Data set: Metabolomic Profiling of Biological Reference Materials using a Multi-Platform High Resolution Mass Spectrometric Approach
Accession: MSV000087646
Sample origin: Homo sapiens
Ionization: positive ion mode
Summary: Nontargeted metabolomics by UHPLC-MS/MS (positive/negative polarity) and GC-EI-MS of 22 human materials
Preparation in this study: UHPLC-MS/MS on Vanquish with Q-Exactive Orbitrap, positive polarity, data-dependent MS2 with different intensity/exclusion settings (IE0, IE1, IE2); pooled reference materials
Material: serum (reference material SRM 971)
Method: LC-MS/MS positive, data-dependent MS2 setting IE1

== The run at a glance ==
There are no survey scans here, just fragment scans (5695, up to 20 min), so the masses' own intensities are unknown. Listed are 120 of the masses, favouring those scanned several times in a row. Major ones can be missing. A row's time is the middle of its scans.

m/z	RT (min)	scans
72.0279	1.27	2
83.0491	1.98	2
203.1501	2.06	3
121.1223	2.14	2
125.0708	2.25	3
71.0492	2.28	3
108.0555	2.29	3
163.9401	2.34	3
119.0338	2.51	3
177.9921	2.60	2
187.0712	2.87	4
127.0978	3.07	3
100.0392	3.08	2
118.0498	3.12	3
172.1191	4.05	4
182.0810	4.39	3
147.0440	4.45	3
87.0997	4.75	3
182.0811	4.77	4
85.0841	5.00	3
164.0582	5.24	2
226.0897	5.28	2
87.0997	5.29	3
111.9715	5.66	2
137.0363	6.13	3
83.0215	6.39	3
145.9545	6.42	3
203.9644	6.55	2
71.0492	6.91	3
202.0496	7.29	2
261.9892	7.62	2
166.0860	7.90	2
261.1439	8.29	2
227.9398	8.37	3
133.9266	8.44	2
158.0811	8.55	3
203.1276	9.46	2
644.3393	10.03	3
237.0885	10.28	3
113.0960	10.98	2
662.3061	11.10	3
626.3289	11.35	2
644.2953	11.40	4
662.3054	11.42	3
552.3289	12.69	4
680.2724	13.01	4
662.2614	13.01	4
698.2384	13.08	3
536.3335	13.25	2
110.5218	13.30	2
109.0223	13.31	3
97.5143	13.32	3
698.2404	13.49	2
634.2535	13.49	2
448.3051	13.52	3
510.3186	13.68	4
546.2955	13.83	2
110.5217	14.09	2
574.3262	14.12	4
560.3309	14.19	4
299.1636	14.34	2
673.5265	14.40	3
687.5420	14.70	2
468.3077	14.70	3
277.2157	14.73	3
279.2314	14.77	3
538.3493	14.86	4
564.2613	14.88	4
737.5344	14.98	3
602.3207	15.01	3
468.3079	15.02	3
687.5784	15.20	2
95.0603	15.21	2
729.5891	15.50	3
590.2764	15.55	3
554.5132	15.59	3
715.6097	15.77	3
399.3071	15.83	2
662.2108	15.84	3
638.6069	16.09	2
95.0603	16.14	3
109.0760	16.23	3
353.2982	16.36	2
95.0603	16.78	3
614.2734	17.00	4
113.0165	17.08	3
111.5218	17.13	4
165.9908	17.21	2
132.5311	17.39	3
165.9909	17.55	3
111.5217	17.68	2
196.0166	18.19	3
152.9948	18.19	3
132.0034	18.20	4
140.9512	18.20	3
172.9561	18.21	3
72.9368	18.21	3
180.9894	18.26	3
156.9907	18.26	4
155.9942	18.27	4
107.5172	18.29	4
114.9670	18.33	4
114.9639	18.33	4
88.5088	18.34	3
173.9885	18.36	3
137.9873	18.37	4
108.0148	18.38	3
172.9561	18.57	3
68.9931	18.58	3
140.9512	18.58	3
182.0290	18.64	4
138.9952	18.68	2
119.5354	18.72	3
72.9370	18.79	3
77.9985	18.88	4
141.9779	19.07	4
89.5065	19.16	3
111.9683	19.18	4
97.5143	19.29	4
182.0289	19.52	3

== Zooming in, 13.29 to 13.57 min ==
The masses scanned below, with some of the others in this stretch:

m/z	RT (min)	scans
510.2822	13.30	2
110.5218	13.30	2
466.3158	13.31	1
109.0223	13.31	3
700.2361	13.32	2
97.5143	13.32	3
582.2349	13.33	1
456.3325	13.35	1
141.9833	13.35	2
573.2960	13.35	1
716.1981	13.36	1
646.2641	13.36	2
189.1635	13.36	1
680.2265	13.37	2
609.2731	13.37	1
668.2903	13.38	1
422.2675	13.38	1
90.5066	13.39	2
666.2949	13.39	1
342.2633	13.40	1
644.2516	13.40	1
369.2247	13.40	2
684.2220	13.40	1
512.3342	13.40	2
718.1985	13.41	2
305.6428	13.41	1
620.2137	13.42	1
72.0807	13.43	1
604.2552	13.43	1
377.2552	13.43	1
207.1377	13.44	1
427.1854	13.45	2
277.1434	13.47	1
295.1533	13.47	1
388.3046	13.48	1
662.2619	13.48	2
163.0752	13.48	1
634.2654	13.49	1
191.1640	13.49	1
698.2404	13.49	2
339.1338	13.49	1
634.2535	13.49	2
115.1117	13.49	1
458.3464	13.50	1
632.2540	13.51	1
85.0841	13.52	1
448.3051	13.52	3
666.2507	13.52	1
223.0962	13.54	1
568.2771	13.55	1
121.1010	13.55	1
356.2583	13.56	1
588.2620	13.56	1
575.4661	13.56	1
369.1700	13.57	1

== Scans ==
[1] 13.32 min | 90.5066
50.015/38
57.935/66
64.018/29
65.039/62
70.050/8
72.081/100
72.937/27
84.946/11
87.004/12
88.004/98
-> No confident formula. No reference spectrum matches.

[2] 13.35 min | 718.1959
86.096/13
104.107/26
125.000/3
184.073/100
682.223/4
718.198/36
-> By mass alone: 104.107 C5H14NO+, 86.096 C5H12N+. No confident formula. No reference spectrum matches.

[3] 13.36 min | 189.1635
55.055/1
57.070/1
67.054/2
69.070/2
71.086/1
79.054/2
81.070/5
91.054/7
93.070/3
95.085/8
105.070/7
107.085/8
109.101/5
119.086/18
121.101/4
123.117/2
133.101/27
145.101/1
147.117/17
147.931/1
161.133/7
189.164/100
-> Composition C14H21+; not identified further. (p = 1.00).
Peaks:
  189.164 C14H21+ (precursor)
  161.133 C12H17+ (loss of C2H4)
  147.117 C11H15+ (loss of C3H6)
  145.101 C11H13+ (loss of C3H8)
  133.101 C10H13+ (loss of C4H8)
  123.117 C9H15+ (loss of C5H6)
  121.101 C9H13+ (loss of C5H8)
  119.086 C9H11+ (loss of C5H10)
  109.101 C8H13+ (loss of C6H8)
  107.085 C8H11+ (loss of C6H10)
  105.070 C8H9+ (loss of C6H12)
  95.085 C7H11+ (loss of C7H10)
  93.070 C7H9+ (loss of C7H12)
  91.054 C7H7+ (loss of C7H14)
  81.070 C6H9+ (loss of C8H12)
  79.054 C6H7+ (loss of C8H14)
  71.086 C5H11+ (loss of C9H10)
  69.070 C5H9+ (loss of C9H12)
  67.054 C5H7+ (loss of C9H14)
  57.070 C4H9+ (loss of C10H12)
  55.055 C4H7+ (loss of C10H14)

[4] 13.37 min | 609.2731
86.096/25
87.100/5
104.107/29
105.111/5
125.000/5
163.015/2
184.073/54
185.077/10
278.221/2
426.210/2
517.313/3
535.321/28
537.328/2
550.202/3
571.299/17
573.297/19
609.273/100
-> Precursor loses HCl to 573.297. By mass alone: 104.107 C5H14NO+, 86.096 C5H12N+. No confident formula. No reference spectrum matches.

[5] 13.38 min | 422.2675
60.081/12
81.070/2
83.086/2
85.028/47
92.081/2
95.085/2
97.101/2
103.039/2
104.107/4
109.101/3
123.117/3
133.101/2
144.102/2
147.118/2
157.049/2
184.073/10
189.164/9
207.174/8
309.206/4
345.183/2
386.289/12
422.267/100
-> By mass alone: 144.102 C7H14NO2+, 123.117 C9H15+, 109.101 C8H13+, 104.107 C5H14NO+, 97.101 C7H13+, 85.028 C4H5O2+, 60.081 C3H10N+. Tentative formulas, best first: C19H40N3O5S+ 0.15. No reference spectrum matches.

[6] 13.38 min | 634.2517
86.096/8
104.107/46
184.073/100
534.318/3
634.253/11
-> By mass alone: 104.107 C5H14NO+, 86.096 C5H12N+. Tentative formulas, best first: C35H37N3NaO7+ 0.46; C32H41KN3O8+ 0.16. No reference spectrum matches.

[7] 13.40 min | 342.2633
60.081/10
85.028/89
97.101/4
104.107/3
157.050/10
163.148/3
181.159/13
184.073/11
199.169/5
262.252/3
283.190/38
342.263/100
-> acylcarnitine; CAR 12:1; C19H35NO4; [M+H]+.
Peaks:
  342.263 C19H36NO4+ (precursor)
  283.190 C16H27O4+ (loss of C3H9N)
  199.169 C12H23O2+ (loss of C7H13NO2)
  181.159 C12H21O+ (loss of C7H15NO3)
  157.050 C7H9O4+ (loss of C12H27N)
  97.101 C7H13+
  85.028 C4H5O2+
  60.081 C3H10N+

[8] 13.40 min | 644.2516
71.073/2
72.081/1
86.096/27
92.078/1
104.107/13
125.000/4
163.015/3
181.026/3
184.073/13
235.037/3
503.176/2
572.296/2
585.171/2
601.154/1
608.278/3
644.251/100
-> By mass alone: 104.107 C5H14NO+, 86.096 C5H12N+. Tentative formulas, best first: C27H43NNaO15+ 0.27. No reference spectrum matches.

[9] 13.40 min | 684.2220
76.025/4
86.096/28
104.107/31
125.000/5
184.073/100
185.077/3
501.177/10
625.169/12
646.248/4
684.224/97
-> By mass alone: 104.107 C5H14NO+, 86.096 C5H12N+. No confident formula. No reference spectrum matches.

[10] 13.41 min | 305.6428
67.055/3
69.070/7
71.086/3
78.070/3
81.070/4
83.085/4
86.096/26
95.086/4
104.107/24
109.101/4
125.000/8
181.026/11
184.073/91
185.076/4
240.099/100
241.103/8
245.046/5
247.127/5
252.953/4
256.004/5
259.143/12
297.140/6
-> By mass alone: 104.107 C5H14NO+, 86.096 C5H12N+, 69.070 C5H9+. No confident formula. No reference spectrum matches.

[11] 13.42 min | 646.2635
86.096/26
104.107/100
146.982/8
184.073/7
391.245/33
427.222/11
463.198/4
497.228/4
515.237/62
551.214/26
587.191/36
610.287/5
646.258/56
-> Precursor loses C3H9N to 587.191. By mass alone: 104.107 C5H14NO+, 86.096 C5H12N+. No confident formula. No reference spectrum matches.

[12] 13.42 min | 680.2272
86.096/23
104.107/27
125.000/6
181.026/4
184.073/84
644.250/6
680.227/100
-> By mass alone: 104.107 C5H14NO+, 86.096 C5H12N+. No confident formula. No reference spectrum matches.

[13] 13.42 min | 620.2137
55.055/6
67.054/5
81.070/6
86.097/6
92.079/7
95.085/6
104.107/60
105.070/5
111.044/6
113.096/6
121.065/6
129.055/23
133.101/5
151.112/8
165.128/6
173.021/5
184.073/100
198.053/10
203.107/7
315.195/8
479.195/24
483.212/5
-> Precursor loses C2H8NO4P to 479.195. By mass alone: 165.128 C11H17O+, 151.112 C10H15O+, 133.101 C10H13+, 129.055 C6H9O3+, 121.065 C8H9O+, 113.096 C7H13O+, 111.044 C6H7O2+, 104.107 C5H14NO+, 95.085 C7H11+, 86.097 C5H12N+, 81.070 C6H9+, 55.055 C4H7+. No confident formula. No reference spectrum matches.

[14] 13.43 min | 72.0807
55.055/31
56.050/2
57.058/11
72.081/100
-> C4H10N+; most likely C4H9N as [M+H]+. No structure assigned. (p = 0.92).
Peaks:
  72.081 C4H10N+ (precursor)
  56.050 C3H6N+ (loss of CH4)
  55.055 C4H7+ (loss of NH3)
Chance of each structure:
  Pyrrolidine, C1CCNC1 as [M+H]+ (38%)
  1-amino-2-methylpropan-2-ol, CC(C)(O)CN as [M+H-H2O]+ (5%)
  not listed (57%)

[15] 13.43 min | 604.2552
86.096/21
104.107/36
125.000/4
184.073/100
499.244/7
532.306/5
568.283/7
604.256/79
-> By mass alone: 104.107 C5H14NO+, 86.096 C5H12N+. No confident formula. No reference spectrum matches.

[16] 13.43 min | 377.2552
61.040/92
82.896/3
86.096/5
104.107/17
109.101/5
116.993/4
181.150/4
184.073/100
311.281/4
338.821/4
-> By mass alone: 109.101 C8H13+, 104.107 C5H14NO+, 86.096 C5H12N+. No confident formula. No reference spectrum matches.

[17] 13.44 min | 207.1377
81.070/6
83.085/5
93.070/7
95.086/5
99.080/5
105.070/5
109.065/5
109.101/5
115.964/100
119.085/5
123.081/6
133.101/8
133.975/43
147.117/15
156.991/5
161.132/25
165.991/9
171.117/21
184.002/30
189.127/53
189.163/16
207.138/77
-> Composition C13H19O2+; not identified further.

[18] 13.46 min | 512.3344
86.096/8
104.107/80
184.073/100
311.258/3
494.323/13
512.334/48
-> A weak lead: LPC 16:0;O, C24H50NO8P, [M+H]+. (p = 0.99).
Peaks:
  512.334 C24H51NO8P+ (precursor)
  494.323 C24H49NO7P+ (loss of H2O)
  184.073 C5H15NO4P+
  104.107 C5H14NO+
  86.096 C5H12N+

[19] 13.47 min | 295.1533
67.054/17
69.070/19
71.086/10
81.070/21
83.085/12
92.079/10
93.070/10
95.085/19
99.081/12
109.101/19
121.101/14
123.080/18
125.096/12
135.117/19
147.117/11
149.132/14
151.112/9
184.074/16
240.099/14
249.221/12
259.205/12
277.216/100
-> Composition C16H23O5+; not identified further. Another ion of the same compound would help confirm this. (p = 0.93).
Peaks:
  240.099 C12H16O5+•
  151.112 C10H15O+ (loss of C6H8O4)
  149.132 C11H17+ (loss of C5H6O5)
  147.117 C11H15+ (loss of C5H8O5)
  135.117 C10H15+ (loss of C6H8O5)
  125.096 C8H13O+ (loss of C8H10O4)
  123.080 C8H11O+ (loss of C8H12O4)
  121.101 C9H13+ (loss of C7H10O5)
  109.101 C8H13+ (loss of C8H10O5)
  99.081 C6H11O+ (loss of C10H12O4)
  95.085 C7H11+
  93.070 C7H9+
  83.085 C6H11+
  81.070 C6H9+
  71.086 C5H11+
  69.070 C5H9+
  67.054 C5H7+

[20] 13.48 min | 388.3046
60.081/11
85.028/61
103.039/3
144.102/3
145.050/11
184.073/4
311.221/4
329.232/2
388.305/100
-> Level 3: CAR 14:0;O | C21H41NO5 | [M+H]+.
Peaks:
  388.305 C21H42NO5+ (precursor)
  311.221 C18H31O4+
  145.050 C6H9O4+
  144.102 C7H14NO2+
  103.039 C4H7O3+
  85.028 C4H5O2+
  60.081 C3H10N+

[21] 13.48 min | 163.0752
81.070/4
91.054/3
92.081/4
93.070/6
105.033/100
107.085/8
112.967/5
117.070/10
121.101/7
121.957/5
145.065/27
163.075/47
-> Composition C10H11O2+; not identified further. (p = 1.00).
Peaks:
  163.075 C10H11O2+ (precursor)
  145.065 C10H9O+ (loss of H2O)
  117.070 C9H9+ (loss of CH2O2)
  107.085 C8H11+ (loss of C2O2)
  105.033 C7H5O+ (loss of C3H6O)
  93.070 C7H9+ (loss of C3H2O2)
Chance of each structure for C10H10O2 [M+H]+:
  Allyl benzoate, C=CCOC(=O)c1ccccc1 (38%)
  Benzoylacetone, CC(=O)CC(=O)c1ccccc1 (10%)
  cyclopropyl benzoate, O=C(OC1CC1)c1ccccc1 (6%)
  not listed (46%)

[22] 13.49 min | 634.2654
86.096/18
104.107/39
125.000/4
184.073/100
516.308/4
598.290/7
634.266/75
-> By mass alone: 104.107 C5H14NO+, 86.096 C5H12N+. No confident formula. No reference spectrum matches.

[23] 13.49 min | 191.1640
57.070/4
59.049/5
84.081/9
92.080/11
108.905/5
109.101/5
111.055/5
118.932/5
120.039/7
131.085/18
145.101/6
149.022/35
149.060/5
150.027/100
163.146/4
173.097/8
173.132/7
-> Ion formula probably C10H23O3+. This spectrum alone may not be enough to confirm it. Much of the strong signal is not assigned to this ion.

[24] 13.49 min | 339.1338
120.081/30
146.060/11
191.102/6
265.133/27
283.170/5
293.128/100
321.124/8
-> C19H19N2O4+; most likely C19H18N2O4 as [M+H]+. No structure assigned. (p = 0.98). Likely class: Carboxylic acids and derivatives.
Peaks:
  321.124 C19H17N2O3+ (loss of H2O)
  293.128 C18H17N2O2+ (loss of CH2O2)
  265.133 C17H17N2O+ (loss of C2H2O3)
  146.060 C9H8NO+ (loss of C10H11NO3)
  120.081 C8H10N+
Chance of each structure for C19H18N2O4 [M+H]+:
  O=C(O)C(Cc1ccccc1)N1C(=O)NC(Cc2ccccc2)C1=O (48%)
  not listed (52%)

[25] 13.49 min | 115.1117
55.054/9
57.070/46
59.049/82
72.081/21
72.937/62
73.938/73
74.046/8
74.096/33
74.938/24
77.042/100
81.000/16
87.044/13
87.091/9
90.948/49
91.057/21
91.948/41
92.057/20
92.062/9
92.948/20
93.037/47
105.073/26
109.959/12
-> C7H15O+; most likely C7H14O as [M+H]+. No structure assigned. Much of the strong signal is not assigned to this ion.

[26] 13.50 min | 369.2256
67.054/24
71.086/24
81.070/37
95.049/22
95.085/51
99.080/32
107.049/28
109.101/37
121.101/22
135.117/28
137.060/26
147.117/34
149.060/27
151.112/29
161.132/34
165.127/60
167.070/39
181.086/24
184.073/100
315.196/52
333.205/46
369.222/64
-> Precursor loses 2 H2O to 333.205. By mass alone: 165.127 C11H17O+, 161.132 C12H17+, 151.112 C10H15O+, 147.117 C11H15+, 137.060 C8H9O2+, 135.117 C10H15+, 121.101 C9H13+, 109.101 C8H13+, 107.049 C7H7O+, 99.080 C6H11O+, 95.085 C7H11+, 95.049 C6H7O+, 81.070 C6H9+, 71.086 C5H11+, 67.054 C5H7+. Tentative formulas, best first: C20H33O6+ 0.46. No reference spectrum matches. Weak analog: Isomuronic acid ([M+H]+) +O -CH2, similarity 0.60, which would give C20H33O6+.

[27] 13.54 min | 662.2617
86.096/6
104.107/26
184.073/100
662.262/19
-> By mass alone: 104.107 C5H14NO+, 86.096 C5H12N+. No confident formula. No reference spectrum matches.

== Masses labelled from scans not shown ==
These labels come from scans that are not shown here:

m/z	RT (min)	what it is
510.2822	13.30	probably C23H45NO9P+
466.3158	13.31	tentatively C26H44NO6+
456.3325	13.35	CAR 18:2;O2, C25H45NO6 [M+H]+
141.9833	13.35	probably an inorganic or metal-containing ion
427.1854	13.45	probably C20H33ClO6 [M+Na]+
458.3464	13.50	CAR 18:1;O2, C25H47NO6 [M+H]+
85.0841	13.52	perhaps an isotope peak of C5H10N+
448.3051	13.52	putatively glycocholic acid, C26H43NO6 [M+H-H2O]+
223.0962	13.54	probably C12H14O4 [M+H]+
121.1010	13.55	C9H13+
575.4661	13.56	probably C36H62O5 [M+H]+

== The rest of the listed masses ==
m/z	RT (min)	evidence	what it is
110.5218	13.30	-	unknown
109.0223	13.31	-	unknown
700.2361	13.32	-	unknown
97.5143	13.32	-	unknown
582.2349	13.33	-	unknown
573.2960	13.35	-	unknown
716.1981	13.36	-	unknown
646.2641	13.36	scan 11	unknown
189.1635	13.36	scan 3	C14H21+
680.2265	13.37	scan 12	unknown
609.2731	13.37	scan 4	unknown
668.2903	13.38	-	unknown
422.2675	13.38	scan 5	unknown
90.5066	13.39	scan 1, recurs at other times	unknown (perhaps background, or a peak's tail)
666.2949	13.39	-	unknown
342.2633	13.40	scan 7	CAR 12:1, C19H35NO4 [M+H]+
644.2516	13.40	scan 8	unknown
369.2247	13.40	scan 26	unknown
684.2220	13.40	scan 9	unknown
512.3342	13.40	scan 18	tentatively LPC 16:0;O, C24H50NO8P [M+H]+
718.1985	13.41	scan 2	unknown
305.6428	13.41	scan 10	unknown
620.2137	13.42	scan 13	unknown
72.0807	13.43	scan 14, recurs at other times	probably C4H9N [M+H]+ (perhaps background, or a peak's tail)
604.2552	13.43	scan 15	unknown
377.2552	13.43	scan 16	unknown
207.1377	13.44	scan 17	probably C13H19O2+
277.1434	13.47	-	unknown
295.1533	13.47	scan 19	probably C16H23O5+
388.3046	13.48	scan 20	CAR 14:0;O, C21H41NO5 [M+H]+
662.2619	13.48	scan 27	unknown
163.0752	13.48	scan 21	C10H11O2+
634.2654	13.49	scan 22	unknown
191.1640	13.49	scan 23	tentatively C10H23O3+ (the spectrum may be mixed)
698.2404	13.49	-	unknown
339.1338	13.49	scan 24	probably C19H18N2O4 [M+H]+
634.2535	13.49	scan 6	unknown
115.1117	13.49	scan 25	probably C7H14O [M+H]+ (the spectrum may be mixed)
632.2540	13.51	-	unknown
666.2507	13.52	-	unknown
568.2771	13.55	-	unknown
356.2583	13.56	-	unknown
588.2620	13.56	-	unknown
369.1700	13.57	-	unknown